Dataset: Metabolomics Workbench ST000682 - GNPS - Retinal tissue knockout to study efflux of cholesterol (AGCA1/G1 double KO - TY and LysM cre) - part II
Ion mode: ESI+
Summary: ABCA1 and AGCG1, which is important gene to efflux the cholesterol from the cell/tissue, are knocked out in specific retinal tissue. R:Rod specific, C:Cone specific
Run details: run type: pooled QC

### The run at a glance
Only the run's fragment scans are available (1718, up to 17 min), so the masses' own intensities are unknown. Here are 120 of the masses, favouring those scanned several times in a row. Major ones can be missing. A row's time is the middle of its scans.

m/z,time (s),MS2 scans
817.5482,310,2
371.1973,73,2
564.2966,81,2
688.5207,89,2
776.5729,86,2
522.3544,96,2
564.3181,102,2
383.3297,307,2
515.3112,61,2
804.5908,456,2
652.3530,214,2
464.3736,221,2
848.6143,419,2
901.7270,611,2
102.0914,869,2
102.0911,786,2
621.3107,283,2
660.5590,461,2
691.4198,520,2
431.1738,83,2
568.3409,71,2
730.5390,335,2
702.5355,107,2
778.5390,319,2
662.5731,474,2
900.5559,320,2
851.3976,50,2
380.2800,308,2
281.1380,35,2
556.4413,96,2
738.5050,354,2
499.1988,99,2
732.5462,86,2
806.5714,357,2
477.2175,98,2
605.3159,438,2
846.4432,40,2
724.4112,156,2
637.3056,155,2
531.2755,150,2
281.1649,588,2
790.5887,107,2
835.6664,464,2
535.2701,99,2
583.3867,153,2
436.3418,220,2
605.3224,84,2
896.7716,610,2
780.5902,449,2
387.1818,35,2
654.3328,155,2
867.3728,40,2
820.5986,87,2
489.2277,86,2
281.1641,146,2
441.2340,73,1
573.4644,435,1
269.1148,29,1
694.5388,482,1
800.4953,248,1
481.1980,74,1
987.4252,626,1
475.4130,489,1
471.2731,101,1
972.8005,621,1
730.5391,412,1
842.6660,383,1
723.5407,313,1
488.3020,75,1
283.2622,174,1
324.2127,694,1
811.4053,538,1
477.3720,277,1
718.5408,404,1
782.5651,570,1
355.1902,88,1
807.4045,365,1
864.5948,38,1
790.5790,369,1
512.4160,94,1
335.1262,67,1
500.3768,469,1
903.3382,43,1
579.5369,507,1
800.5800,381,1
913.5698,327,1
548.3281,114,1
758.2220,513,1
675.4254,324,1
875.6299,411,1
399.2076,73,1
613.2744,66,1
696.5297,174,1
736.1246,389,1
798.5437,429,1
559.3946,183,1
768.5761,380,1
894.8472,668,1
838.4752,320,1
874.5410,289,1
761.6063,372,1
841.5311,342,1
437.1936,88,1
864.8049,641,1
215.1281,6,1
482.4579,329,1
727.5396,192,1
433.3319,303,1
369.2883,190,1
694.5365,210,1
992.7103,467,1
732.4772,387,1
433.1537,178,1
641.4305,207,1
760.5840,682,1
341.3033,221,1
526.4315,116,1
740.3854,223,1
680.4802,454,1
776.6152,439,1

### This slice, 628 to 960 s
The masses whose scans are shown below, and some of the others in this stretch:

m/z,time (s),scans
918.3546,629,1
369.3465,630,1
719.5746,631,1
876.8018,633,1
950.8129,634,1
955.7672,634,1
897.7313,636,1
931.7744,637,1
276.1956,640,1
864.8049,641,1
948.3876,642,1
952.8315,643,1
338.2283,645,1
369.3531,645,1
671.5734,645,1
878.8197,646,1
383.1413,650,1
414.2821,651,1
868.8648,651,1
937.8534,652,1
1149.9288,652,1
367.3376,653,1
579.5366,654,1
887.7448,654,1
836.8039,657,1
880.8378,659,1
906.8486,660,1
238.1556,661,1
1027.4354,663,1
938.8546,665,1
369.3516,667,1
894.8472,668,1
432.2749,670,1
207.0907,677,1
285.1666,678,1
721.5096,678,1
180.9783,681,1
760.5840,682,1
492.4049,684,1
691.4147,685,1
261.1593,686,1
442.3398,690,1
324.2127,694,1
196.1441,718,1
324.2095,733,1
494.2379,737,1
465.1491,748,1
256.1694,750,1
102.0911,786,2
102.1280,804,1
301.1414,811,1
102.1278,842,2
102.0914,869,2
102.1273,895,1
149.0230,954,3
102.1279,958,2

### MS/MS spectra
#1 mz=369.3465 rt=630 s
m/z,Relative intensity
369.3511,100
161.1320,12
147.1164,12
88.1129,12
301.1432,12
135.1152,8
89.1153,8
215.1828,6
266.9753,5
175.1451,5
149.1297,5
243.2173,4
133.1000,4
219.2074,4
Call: Small ions: 161.1320 C12H17+, 147.1164 C11H15+, 88.1129 C5H14N+. Formula candidates: C22H45N2O2+, score 0.14. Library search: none.

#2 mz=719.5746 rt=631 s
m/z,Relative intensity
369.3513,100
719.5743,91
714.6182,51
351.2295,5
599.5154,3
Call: Likely the lipid CE 22:6 (C49H76O2, [M+Na]+).

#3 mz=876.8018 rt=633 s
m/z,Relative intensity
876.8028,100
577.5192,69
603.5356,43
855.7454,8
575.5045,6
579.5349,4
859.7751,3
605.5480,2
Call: Lipid: TG 52:2 (C55H102O6, [M+NH4]+).
Peak assignments: m/z 876.8028 C55H106NO6+ (precursor); m/z 859.7751 C55H103O6+ loss of NH3; m/z 603.5356 C39H71O4+; m/z 579.5349 C37H71O4+; m/z 577.5192 C37H69O4+; m/z 575.5045 C37H67O4+

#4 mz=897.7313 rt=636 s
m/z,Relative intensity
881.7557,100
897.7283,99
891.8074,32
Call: Appears at about the same time as scan 3, and together they fit one molecule, C55H102O6, as [M+NH4]+ there and [M+K]+ here. So this ion is probably C55H102KO6+.

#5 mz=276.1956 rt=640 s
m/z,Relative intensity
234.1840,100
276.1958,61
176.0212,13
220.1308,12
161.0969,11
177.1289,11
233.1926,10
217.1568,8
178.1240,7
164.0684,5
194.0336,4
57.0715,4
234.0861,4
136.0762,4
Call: Mass differences fit C2H2O to 234.1840. Formula candidates: C17H26NO2+, score 0.16. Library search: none.

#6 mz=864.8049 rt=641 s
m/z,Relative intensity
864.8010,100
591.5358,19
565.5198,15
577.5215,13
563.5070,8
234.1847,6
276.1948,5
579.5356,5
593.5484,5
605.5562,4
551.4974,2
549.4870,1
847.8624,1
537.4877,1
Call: The ion is C54H106NO6+. Likely class: Glycerolipids.
Peak assignments: m/z 864.8010 C54H106NO6+ (precursor); m/z 593.5484 C38H73O4+; m/z 591.5358 C38H71O4+; m/z 579.5356 C37H71O4+; m/z 577.5215 C37H69O4+; m/z 565.5198 C36H69O4+; m/z 549.4870 C35H65O4+; m/z 537.4877 C34H65O4+; m/z 276.1948 C17H26NO2+; m/z 234.1847 C15H24NO+

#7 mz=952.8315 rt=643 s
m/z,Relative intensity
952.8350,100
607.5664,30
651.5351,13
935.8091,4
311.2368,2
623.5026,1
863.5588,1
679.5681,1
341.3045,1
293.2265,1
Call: Level 3: TG 58:6 | C61H106O6 | [M+NH4]+.
Peak assignments: m/z 952.8350 C61H110NO6+ (precursor); m/z 935.8091 C61H107O6+ loss of NH3; m/z 651.5351 C43H71O4+; m/z 623.5026 C41H67O4+; m/z 607.5664 C39H75O4+; m/z 311.2368 C22H31O+

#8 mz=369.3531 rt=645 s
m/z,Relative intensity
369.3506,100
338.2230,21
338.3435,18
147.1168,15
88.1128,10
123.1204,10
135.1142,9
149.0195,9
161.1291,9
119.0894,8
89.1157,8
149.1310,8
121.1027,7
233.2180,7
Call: Best ion formula, uncertain: C27H45+. This spectrum alone may not be enough to confirm it.

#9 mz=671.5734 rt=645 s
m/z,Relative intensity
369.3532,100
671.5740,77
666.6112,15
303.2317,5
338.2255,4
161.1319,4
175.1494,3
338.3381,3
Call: Likely the lipid CE 20:5 (C47H74O2, [M+H]+).
Peak assignments: m/z 671.5740 C47H75O2+ (precursor); m/z 369.3532 C27H45+; m/z 303.2317 C20H31O2+

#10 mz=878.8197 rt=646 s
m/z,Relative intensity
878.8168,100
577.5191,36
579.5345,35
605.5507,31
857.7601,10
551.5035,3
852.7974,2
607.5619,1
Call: Level 3: TG 52:1 | C55H104O6 | [M+NH4]+. Sum composition; the individual chains are not resolved.
Peak assignments: m/z 878.8168 C55H108NO6+ (precursor); m/z 852.7974 C53H106NO6+ loss of C2H2; m/z 605.5507 C39H73O4+; m/z 579.5345 C37H71O4+; m/z 577.5191 C37H69O4+; m/z 551.5035 C35H67O4+

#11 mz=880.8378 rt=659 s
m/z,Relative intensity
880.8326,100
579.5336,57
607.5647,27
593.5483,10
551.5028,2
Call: [M+NH4]+ of TG 52:0, C55H106O6 (rule-based lipid annotation).
Peak assignments: m/z 880.8326 C55H110NO6+ (precursor); m/z 607.5647 C39H75O4+; m/z 593.5483 C38H73O4+; m/z 579.5336 C37H71O4+

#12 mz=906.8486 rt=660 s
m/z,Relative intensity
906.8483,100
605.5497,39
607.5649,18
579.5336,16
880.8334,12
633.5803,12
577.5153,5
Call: The ion is C57H112NO6+. Likely class: Glycerolipids.
Peak assignments: m/z 906.8483 C57H112NO6+ (precursor); m/z 880.8334 C55H110NO6+ loss of C2H2; m/z 633.5803 C41H77O4+; m/z 607.5649 C39H75O4+; m/z 605.5497 C39H73O4+; m/z 579.5336 C37H71O4+; m/z 577.5153 C37H69O4+

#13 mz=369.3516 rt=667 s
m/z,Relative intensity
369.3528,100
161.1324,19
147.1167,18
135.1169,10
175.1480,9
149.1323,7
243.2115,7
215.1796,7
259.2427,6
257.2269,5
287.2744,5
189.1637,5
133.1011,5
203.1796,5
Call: The ion is C27H45+. Likely class: Steroids and steroid derivatives.
Peak assignments: m/z 369.3528 C27H45+ (precursor); m/z 287.2744 C21H35+ loss of C6H10; m/z 259.2427 C19H31+; m/z 257.2269 C19H29+; m/z 243.2115 C18H27+; m/z 215.1796 C16H23+; m/z 203.1796 C15H23+; m/z 189.1637 C14H21+; m/z 175.1480 C13H19+; m/z 161.1324 C12H17+; m/z 149.1323 C11H17+; m/z 147.1167 C11H15+; m/z 135.1169 C10H15+; m/z 133.1011 C10H13+

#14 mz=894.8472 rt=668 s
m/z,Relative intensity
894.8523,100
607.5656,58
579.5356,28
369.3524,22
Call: Level 3: TG 53:0 | C56H108O6 | [M+NH4]+. Sum composition; the individual chains are not resolved.
Peak assignments: m/z 894.8523 C56H112NO6+ (precursor); m/z 607.5656 C39H75O4+; m/z 579.5356 C37H71O4+; m/z 369.3524 C27H45+

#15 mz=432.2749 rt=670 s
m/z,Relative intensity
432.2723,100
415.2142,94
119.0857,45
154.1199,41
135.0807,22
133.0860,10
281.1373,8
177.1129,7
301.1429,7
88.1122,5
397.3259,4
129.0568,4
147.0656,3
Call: Small ions: 135.0807 C9H11O+, 119.0857 C9H11+, 88.1122 C5H14N+. No formula scored well. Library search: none.

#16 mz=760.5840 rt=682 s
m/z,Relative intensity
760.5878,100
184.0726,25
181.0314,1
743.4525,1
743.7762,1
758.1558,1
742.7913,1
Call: Lipid: PC 34:1 (C42H82NO8P, [M+H]+).
Peak assignments: m/z 760.5878 C42H83NO8P+ (precursor); m/z 184.0726 C5H15NO4P+

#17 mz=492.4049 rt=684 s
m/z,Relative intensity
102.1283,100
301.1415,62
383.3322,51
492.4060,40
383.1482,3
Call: Best ion formula, uncertain: C30H54NO4+.
Peak assignments: m/z 492.4060 C30H54NO4+ (precursor); m/z 383.3322 C27H43O+

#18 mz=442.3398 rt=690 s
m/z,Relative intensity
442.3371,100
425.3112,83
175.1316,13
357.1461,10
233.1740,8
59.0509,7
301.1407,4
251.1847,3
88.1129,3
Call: Mass differences fit NH3 to 425.3112. No formula scored well. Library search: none.

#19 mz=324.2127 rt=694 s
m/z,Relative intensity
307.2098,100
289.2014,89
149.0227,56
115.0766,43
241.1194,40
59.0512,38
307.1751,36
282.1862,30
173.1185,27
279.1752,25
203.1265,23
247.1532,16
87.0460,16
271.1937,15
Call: No formula scored well. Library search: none.

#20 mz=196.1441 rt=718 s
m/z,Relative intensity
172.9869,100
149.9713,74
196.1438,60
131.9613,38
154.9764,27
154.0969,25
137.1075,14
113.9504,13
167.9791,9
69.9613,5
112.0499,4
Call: Mass differences fit C3H6 to 154.0969. Small ions: 154.0969 C7H12N3O+, 137.1075 C8H13N2+. No formula scored well. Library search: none.

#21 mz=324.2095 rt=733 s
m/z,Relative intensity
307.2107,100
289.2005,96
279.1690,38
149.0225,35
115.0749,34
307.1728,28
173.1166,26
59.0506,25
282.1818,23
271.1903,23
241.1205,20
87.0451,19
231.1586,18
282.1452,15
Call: Small ions: 87.0451 C4H7O2+. No formula scored well. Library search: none.

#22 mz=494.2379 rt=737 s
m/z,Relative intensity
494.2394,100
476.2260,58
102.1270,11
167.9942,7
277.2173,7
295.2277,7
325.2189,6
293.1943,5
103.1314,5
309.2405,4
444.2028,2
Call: Best ion formula, uncertain: C26H40NO4S2+.
Peak assignments: m/z 494.2394 C26H40NO4S2+ (precursor); m/z 476.2260 C26H38NO3S2+ loss of H2O; m/z 325.2189 C19H33O2S+; m/z 309.2405 C19H33O3+; m/z 295.2277 C18H31O3+; m/z 293.1943 C18H29OS+; m/z 277.2173 C18H29O2+; m/z 167.9942 C7H6NS2+; m/z 102.1270 C6H16N+

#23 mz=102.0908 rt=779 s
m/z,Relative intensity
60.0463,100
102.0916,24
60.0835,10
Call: Best ion formula, uncertain: C5H12NO+. Much of the strong signal is not assigned to this ion.

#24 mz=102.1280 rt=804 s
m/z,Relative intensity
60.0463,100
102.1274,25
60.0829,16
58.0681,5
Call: Best ion formula, uncertain: C6H16N+. Much of the strong signal is not assigned to this ion.

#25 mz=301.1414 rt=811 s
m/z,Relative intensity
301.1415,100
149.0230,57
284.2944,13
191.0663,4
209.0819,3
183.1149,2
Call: Ion C16H22NaO4+, likely [M+Na]+ of C16H22O4; structure open. Likely class: Benzene and substituted derivatives.
Peak assignments: m/z 301.1415 C16H22NaO4+ (precursor); m/z 209.0819 C11H13O4+ loss of C5H9Na; m/z 149.0230 C8H5O3+

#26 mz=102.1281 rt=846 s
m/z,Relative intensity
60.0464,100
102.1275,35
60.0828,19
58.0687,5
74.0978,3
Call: Best ion formula, uncertain: C6H16N+. Much of the strong signal is not assigned to this ion.

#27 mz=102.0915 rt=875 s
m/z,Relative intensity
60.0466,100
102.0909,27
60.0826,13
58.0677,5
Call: Best ion formula, uncertain: C5H12NO+. Much of the strong signal is not assigned to this ion.

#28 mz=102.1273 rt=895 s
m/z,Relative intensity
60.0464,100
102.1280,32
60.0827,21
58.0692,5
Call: Best ion formula, uncertain: C6H16N+. Much of the strong signal is not assigned to this ion.

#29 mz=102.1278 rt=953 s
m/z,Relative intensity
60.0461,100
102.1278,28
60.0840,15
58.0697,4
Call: Best ion formula, uncertain: C6H16N+. Much of the strong signal is not assigned to this ion.

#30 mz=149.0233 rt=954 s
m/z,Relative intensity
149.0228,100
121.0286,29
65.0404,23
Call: The ion is C8H5O3+.
Peak assignments: m/z 149.0228 C8H5O3+ (precursor); m/z 121.0286 C7H5O2+ loss of CO

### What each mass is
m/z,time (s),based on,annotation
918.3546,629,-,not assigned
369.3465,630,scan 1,not assigned
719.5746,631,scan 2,"likely CE 22:6, C49H76O2 [M+Na]+"
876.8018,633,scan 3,"TG 52:2, C55H102O6 [M+NH4]+"
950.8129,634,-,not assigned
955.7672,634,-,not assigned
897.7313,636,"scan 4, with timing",probably [M+K]+ of the molecule that gives 876.8018 (TG 52:2)
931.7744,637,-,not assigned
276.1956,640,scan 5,not assigned
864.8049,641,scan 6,C54H106NO6+
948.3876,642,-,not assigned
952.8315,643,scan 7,"TG 58:6, C61H106O6 [M+NH4]+"
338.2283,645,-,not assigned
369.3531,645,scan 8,tentatively C27H45+
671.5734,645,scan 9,"likely CE 20:5, C47H74O2 [M+H]+"
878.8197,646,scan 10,"TG 52:1, C55H104O6 [M+NH4]+"
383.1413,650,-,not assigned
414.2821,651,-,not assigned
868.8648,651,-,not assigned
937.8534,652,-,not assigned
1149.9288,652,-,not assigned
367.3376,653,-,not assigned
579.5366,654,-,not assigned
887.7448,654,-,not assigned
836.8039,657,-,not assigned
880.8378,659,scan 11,"TG 52:0, C55H106O6 [M+NH4]+"
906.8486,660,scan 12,C57H112NO6+
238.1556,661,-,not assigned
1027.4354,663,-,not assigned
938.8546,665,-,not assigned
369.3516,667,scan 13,C27H45+
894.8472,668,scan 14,"TG 53:0, C56H108O6 [M+NH4]+"
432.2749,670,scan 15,not assigned
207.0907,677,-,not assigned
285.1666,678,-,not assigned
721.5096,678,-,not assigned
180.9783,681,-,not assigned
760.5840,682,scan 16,"PC 34:1, C42H82NO8P [M+H]+"
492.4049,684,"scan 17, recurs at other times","tentatively C30H54NO4+ (perhaps background, or a peak's tail)"
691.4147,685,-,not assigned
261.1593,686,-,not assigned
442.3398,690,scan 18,not assigned
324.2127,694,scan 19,not assigned
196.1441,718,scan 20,not assigned
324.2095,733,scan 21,not assigned
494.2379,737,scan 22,tentatively C26H40NO4S2+
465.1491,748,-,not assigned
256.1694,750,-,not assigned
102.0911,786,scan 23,tentatively C5H12NO+ (the spectrum may be mixed)
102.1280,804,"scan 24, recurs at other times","tentatively C6H16N+ (the spectrum may be mixed) (perhaps background, or a peak's tail)"
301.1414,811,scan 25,probably C16H22O4 [M+Na]+
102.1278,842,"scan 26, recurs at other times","tentatively C6H16N+ (the spectrum may be mixed) (perhaps background, or a peak's tail)"
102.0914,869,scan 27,tentatively C5H12NO+ (the spectrum may be mixed)
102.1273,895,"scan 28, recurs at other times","tentatively C6H16N+ (the spectrum may be mixed) (perhaps background, or a peak's tail)"
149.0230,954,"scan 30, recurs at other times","C8H5O3+ (perhaps background, or a peak's tail)"
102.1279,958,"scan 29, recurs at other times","tentatively C6H16N+ (the spectrum may be mixed) (perhaps background, or a peak's tail)"

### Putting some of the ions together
- At 633 s, 2 masses probably come from one molecule, TG 52:2 (C55H102O6): 876.8018 [M+NH4]+ and 897.7313 [M+K]+.